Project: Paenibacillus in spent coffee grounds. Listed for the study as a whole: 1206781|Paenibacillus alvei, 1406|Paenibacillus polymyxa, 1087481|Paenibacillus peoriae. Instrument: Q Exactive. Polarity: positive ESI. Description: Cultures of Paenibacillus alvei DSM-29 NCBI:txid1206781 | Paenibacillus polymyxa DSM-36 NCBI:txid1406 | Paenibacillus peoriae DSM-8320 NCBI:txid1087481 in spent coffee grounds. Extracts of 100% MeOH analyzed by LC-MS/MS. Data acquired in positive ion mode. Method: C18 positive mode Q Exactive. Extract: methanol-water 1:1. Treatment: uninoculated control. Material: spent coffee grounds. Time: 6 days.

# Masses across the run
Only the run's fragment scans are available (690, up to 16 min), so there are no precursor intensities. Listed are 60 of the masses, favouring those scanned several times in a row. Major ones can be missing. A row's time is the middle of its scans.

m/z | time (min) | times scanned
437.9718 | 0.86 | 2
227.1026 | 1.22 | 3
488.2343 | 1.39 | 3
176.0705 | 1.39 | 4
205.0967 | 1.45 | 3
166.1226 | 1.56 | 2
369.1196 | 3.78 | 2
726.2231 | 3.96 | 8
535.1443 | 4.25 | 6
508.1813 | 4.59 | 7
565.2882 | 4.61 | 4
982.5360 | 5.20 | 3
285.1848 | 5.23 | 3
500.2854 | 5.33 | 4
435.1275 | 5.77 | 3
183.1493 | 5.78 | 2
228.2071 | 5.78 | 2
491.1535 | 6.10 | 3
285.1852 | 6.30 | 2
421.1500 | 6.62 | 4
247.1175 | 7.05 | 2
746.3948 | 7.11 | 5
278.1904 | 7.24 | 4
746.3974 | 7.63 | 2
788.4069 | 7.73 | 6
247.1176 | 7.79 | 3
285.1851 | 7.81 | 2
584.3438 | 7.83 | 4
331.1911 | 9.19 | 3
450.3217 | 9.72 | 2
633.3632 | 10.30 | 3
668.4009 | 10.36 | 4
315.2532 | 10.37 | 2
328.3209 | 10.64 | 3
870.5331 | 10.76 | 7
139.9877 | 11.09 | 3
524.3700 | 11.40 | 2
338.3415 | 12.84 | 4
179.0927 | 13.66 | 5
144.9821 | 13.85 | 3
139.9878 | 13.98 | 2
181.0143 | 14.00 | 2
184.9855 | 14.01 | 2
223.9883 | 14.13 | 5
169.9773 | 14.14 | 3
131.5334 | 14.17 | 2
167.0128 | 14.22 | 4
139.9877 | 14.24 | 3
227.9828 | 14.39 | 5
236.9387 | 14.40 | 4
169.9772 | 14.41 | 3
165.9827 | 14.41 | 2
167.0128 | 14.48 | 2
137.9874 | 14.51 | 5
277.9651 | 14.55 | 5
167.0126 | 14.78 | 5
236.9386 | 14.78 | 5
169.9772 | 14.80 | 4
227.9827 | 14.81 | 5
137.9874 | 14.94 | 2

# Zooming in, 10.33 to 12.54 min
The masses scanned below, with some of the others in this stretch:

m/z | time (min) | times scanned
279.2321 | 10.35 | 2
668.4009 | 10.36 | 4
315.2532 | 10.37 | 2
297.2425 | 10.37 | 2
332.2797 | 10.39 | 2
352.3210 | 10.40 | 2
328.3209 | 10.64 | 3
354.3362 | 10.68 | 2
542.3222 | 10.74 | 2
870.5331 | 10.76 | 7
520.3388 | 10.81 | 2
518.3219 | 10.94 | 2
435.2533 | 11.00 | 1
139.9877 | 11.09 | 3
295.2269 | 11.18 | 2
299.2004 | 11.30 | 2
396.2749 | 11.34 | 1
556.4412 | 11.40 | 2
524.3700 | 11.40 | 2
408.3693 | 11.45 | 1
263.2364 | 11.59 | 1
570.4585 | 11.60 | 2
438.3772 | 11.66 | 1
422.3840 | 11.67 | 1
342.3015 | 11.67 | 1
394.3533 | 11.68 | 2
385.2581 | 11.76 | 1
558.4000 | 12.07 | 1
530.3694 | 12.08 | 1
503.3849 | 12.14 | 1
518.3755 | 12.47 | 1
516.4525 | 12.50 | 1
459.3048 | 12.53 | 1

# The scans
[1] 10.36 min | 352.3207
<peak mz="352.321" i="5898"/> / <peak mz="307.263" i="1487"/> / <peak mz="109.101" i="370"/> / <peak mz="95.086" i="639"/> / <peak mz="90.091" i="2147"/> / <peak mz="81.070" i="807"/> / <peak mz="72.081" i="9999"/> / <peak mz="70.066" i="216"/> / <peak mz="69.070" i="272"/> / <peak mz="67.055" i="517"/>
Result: Composition C22H42NO2+; not identified further.
Peak formulas, by exact mass: m/z 67.055 C5H7+; m/z 72.081 C4H10N+; m/z 81.070 C6H9+; m/z 90.091 C4H12NO+; m/z 95.086 C7H11+; m/z 307.263 C20H35O2+ (C2H7N lost); m/z 352.321 C22H42NO2+ (precursor)

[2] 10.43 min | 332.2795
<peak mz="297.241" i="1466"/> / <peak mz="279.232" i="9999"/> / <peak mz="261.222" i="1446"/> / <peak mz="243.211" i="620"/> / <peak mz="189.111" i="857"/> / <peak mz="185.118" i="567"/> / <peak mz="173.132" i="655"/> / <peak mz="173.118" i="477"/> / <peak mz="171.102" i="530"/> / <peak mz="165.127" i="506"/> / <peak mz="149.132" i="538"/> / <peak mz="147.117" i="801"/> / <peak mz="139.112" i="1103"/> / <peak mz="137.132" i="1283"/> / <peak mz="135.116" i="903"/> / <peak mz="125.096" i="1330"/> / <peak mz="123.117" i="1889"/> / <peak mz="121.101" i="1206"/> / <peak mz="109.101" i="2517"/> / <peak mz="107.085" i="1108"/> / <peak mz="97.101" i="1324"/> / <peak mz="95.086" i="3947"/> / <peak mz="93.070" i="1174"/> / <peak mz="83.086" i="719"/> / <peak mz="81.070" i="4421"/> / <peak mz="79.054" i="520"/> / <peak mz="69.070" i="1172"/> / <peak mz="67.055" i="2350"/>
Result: Likely formula C18H34O4 ([M+NH4]+, ion C18H38NO4+).
Peak formulas, by exact mass: m/z 67.055 C5H7+; m/z 69.070 C5H9+; m/z 79.054 C6H7+; m/z 81.070 C6H9+; m/z 83.086 C6H11+; m/z 93.070 C7H9+; m/z 95.086 C7H11+; m/z 97.101 C7H13+; m/z 107.085 C8H11+; m/z 109.101 C8H13+; m/z 121.101 C9H13+; m/z 123.117 C9H15+; m/z 125.096 C8H13O+; m/z 135.116 C10H15+; m/z 137.132 C10H17+; m/z 139.112 C9H15O+; m/z 147.117 C11H15+; m/z 149.132 C11H17+; m/z 165.127 C11H17O+; m/z 171.102 C9H15O3+; m/z 173.118 C9H17O3+; m/z 173.132 C13H17+; m/z 189.111 C9H17O4+; m/z 243.211 C18H27+; m/z 261.222 C18H29O+; m/z 279.232 C18H31O2+ (2 H2O + NH3 lost)

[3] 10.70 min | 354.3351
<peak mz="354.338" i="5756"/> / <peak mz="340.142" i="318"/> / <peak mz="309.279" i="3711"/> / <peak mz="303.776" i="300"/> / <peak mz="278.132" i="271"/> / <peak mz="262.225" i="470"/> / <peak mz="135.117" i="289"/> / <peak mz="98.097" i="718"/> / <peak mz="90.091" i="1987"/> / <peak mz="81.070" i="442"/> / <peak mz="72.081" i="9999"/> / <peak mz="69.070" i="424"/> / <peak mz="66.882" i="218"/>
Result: Likely formula C22H43NO2 ([M+H]+, ion C22H44NO2+).
Peak formulas, by exact mass: m/z 69.070 C5H9+; m/z 72.081 C4H10N+; m/z 81.070 C6H9+; m/z 90.091 C4H12NO+; m/z 98.097 C6H12N+; m/z 309.279 C20H37O2+ (C2H7N lost); m/z 354.338 C22H44NO2+ (precursor)
Structure candidates for C22H43NO2 [M+H]+, most likely first: 1-(dimethylamino)ethyl (Z)-octadec-9-enoate, CCCCCCCCC=CCCCCCCCC(=O)OC(C)N(C)C: 0.37; 2-(dimethylamino)ethyl (Z)-octadec-9-enoate, CCCCCCCCC=CCCCCCCCC(=O)OCCN(C)C: 0.14; none of these: 0.49

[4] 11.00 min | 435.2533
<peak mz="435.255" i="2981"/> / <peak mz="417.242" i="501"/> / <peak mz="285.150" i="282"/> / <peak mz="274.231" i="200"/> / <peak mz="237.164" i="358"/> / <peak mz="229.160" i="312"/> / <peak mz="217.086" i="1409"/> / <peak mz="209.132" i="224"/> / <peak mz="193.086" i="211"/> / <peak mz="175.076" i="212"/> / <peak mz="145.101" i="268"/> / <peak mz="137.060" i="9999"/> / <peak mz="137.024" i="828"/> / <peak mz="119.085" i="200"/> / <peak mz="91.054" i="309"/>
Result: Level 4: C28H35O4+.
Peak formulas, by exact mass: m/z 137.024 C7H5O3+; m/z 137.060 C8H9O2+; m/z 217.086 C13H13O3+; m/z 417.242 C28H33O3+ (H2O lost); m/z 435.255 C28H35O4+ (precursor)

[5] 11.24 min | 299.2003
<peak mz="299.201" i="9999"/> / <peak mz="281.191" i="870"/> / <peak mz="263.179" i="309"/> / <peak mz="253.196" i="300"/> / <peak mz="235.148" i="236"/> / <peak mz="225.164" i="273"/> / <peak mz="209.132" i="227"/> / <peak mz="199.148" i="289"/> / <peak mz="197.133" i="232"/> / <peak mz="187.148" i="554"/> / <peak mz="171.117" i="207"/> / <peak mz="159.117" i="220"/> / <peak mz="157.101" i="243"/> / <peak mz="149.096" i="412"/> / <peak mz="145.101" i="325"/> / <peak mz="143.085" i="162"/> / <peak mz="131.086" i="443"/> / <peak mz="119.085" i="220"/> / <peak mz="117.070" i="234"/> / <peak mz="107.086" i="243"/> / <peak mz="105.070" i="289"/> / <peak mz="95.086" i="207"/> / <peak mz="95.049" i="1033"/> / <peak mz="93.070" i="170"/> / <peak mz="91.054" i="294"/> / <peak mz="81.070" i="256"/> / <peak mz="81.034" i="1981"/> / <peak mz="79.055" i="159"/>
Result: Composition C20H27O2+; not identified further.
Peak formulas, by exact mass: m/z 79.055 C6H7+; m/z 81.034 C5H5O+; m/z 81.070 C6H9+; m/z 91.054 C7H7+; m/z 93.070 C7H9+; m/z 95.049 C6H7O+; m/z 95.086 C7H11+; m/z 105.070 C8H9+; m/z 107.086 C8H11+; m/z 117.070 C9H9+; m/z 119.085 C9H11+; m/z 131.086 C10H11+; m/z 143.085 C11H11+; m/z 145.101 C11H13+; m/z 149.096 C10H13O+; m/z 157.101 C12H13+; m/z 159.117 C12H15+; m/z 171.117 C13H15+; m/z 187.148 C14H19+; m/z 197.133 C15H17+; m/z 199.148 C15H19+; m/z 209.132 C16H17+ (C4H10O2 lost); m/z 225.164 C17H21+ (C3H6O2 lost); m/z 235.148 C18H19+; m/z 253.196 C19H25+ (CH2O2 lost); m/z 263.179 C20H23+ (2 H2O lost); m/z 281.191 C20H25O+ (H2O lost); m/z 299.201 C20H27O2+ (precursor)

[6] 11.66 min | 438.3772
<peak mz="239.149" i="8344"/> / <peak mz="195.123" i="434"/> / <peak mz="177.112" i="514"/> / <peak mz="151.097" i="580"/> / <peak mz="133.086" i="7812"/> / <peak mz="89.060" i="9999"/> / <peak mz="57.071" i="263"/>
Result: Likely formula C23H48O6 ([M+NH4]+, ion C23H52NO6+). Likely class: Organooxygen compounds.
Peak formulas, by exact mass: m/z 151.097 C6H15O4+; m/z 195.123 C8H19O5+; m/z 239.149 C10H23O6+
Structure candidates for C23H48O6 [M+NH4]+, most likely first: 2-[2-[2-[2-(2-tridecoxyethoxy)ethoxy]ethoxy]ethoxy]ethanol, CCCCCCCCCCCCCOCCOCCOCCOCCOCCO: 0.13; CCCCCCCCCCCC(C)OCCOCCOCCOCCOCCO (in silico): 0.08; CCCCCCCC(CCCCC)OCCOCCOCCOCCOCCO: 0.03; none of these: 0.76

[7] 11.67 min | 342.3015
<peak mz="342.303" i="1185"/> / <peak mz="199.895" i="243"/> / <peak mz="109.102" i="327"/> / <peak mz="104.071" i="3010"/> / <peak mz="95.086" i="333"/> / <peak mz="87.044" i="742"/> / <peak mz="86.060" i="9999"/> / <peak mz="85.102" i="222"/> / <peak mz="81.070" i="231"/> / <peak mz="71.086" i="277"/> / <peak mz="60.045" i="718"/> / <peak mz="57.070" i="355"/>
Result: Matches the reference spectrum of GABA-C16:0. Formula C20H39NO3, ion [M+H]+, structure CCCCCCCCCCCCCCCC(=O)NCCCC(=O)O. The spectrum does not separate it from N-Stearoylglycine.
Peak formulas, by exact mass: m/z 57.070 C4H9+; m/z 71.086 C5H11+; m/z 81.070 C6H9+; m/z 85.102 C6H13+; m/z 86.060 C4H8NO+; m/z 87.044 C4H7O2+; m/z 95.086 C7H11+; m/z 104.071 C4H10NO2+; m/z 109.102 C8H13+; m/z 342.303 C20H40NO3+ (precursor)

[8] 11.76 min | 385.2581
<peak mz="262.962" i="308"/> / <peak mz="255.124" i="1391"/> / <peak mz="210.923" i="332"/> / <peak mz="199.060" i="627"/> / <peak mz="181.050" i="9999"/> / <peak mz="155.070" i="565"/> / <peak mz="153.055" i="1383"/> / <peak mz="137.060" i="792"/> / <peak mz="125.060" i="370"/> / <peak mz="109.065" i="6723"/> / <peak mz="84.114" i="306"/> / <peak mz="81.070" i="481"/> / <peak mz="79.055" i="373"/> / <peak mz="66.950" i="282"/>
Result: Likely formula C21H36O6 ([M+H]+, ion C21H37O6+).
Peak formulas, by exact mass: m/z 81.070 C6H9+; m/z 109.065 C7H9O+; m/z 137.060 C8H9O2+; m/z 153.055 C8H9O3+; m/z 155.070 C8H11O3+; m/z 181.050 C9H9O4+; m/z 199.060 C9H11O5+
Structure candidates for C21H36O6 [M+H]+, most likely first: tributyl cyclohexane-1,2,3-tricarboxylate, CCCCOC(=O)C1CCCC(C(=O)OCCCC)C1C(=O)OCCCC: 0.22; tributyl cyclohexane-1,2,4-tricarboxylate, CCCCOC(=O)C1CCC(C(=O)OCCCC)C(C(=O)OCCCC)C1: 0.15; tris(2-methylpropyl) cyclohexane-1,2,3-tricarboxylate, CC(C)COC(=O)C1CCCC(C(=O)OCC(C)C)C1C(=O)OCC(C)C: 0.09; tributyl cyclohexane-1,3,5-tricarboxylate, CCCCOC(=O)C1CC(C(=O)OCCCC)CC(C(=O)OCCCC)C1: 0.06; tris(2-methylpropyl) cyclohexane-1,2,4-tricarboxylate, CC(C)COC(=O)C1CCC(C(=O)OCC(C)C)C(C(=O)OCC(C)C)C1: 0.06; none of these: 0.42

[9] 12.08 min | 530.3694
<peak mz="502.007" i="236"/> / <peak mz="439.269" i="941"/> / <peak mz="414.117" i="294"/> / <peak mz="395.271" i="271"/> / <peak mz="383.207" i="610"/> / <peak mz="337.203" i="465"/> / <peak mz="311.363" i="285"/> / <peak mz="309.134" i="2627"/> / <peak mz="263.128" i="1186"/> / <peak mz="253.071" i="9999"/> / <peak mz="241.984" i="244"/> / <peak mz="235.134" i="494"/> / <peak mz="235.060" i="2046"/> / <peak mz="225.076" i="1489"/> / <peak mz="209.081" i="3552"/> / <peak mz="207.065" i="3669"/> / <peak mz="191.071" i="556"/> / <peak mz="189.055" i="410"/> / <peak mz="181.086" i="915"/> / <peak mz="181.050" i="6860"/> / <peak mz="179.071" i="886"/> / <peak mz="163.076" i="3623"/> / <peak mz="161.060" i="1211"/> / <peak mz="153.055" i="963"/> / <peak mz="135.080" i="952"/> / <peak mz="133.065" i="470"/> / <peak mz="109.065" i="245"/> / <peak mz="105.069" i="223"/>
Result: Likely formula C28H48O8 ([M+NH4]+, ion C28H52NO8+).
Peak formulas, by exact mass: m/z 133.065 C9H9O+; m/z 135.080 C9H11O+; m/z 153.055 C8H9O3+; m/z 161.060 C10H9O2+; m/z 163.076 C10H11O2+; m/z 179.071 C10H11O3+; m/z 181.050 C9H9O4+; m/z 181.086 C10H13O3+; m/z 189.055 C11H9O3+; m/z 191.071 C11H11O3+; m/z 207.065 C11H11O4+; m/z 209.081 C11H13O4+; m/z 225.076 C11H13O5+; m/z 235.060 C12H11O5+; m/z 235.134 C14H19O3+; m/z 253.071 C12H13O6+; m/z 263.128 C15H19O4+

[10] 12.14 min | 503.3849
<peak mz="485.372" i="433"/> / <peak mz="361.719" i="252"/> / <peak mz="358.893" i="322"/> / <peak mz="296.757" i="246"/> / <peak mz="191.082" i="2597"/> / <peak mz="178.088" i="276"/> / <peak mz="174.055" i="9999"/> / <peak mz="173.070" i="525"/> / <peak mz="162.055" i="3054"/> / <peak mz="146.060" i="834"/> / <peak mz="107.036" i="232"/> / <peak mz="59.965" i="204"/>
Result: Composition C30H51N2O4+; not identified further.
Peak formulas, by exact mass: m/z 146.060 C9H8NO+; m/z 162.055 C9H8NO2+; m/z 173.070 C10H9N2O+; m/z 174.055 C10H8NO2+; m/z 191.082 C10H11N2O2+

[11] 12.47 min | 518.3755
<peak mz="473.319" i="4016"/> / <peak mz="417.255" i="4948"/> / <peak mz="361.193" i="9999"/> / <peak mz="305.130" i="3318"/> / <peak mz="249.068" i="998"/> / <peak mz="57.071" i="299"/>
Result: Losses from the precursor: C2H7N to 473.319. Tentative formulas, best first: C31H53NO3P+ 0.24.

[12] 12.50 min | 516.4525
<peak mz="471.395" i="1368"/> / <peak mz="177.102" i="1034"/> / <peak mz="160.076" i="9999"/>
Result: [M+NH4]+ of C32H54N2O2; probably N-behenoyl-5-hydroxytryptamide, CCCCCCCCCCCCCCCCCCCCCC(=O)NCCc1c[nH]c2ccc(O)cc12 or a near isomer.
Peak formulas, by exact mass: m/z 160.076 C10H10NO+; m/z 177.102 C10H13N2O+; m/z 471.395 C30H51N2O2+ (C2H7N lost)

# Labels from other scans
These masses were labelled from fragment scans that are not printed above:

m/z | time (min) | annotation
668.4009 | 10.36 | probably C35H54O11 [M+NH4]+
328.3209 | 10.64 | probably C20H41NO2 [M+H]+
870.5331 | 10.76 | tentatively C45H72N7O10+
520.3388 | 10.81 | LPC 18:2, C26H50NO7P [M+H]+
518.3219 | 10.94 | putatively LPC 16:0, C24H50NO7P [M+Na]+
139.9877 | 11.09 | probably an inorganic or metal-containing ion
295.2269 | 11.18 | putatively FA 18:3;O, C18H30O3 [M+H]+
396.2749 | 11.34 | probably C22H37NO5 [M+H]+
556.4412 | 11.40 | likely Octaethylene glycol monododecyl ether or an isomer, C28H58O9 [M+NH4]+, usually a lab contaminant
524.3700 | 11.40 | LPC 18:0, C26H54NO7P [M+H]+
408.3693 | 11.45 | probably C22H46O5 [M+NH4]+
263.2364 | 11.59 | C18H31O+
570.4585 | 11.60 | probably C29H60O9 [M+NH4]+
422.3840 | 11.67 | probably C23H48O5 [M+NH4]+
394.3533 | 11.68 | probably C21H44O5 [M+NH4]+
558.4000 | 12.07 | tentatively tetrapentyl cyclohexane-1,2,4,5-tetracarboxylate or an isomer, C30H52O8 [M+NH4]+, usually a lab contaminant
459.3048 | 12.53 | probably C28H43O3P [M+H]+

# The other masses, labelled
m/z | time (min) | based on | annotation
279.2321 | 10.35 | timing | probably [M+H-2H2O]+ of the molecule that gives 332.2797 (C18H34O4)
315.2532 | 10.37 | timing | probably [M+H]+ of the molecule that gives 332.2797 (C18H34O4)
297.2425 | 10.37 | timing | probably [M+H-H2O]+ of the molecule that gives 332.2797 (C18H34O4)
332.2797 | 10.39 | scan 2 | probably C18H34O4 [M+NH4]+
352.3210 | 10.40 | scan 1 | C22H42NO2+
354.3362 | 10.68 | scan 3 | probably C22H43NO2 [M+H]+
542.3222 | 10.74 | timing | probably [M+Na]+ of the molecule that gives 520.3388 (LPC 18:2)
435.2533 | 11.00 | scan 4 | C28H35O4+
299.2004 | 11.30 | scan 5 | C20H27O2+
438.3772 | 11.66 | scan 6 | probably C23H48O6 [M+NH4]+
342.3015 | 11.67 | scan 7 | putatively GABA-C16:0 or an isomer, C20H39NO3 [M+H]+
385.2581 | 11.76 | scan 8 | probably C21H36O6 [M+H]+
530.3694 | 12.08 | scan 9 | probably C28H48O8 [M+NH4]+
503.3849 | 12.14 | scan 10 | C30H51N2O4+
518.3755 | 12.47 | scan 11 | not assigned
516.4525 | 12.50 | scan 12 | likely N-behenoyl-5-hydroxytryptamide or an isomer, C32H54N2O2 [M+NH4]+

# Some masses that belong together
- At 10.39 min, 4 masses probably come from one molecule, C18H34O4: 332.2797 [M+NH4]+, 315.2532 [M+H]+, 297.2425 [M+H-H2O]+ and 279.2321 [M+H-2H2O]+.
- At 10.81 min, 2 masses probably come from one molecule, LPC 18:2 (C26H50NO7P): 520.3388 [M+H]+ and 542.3222 [M+Na]+.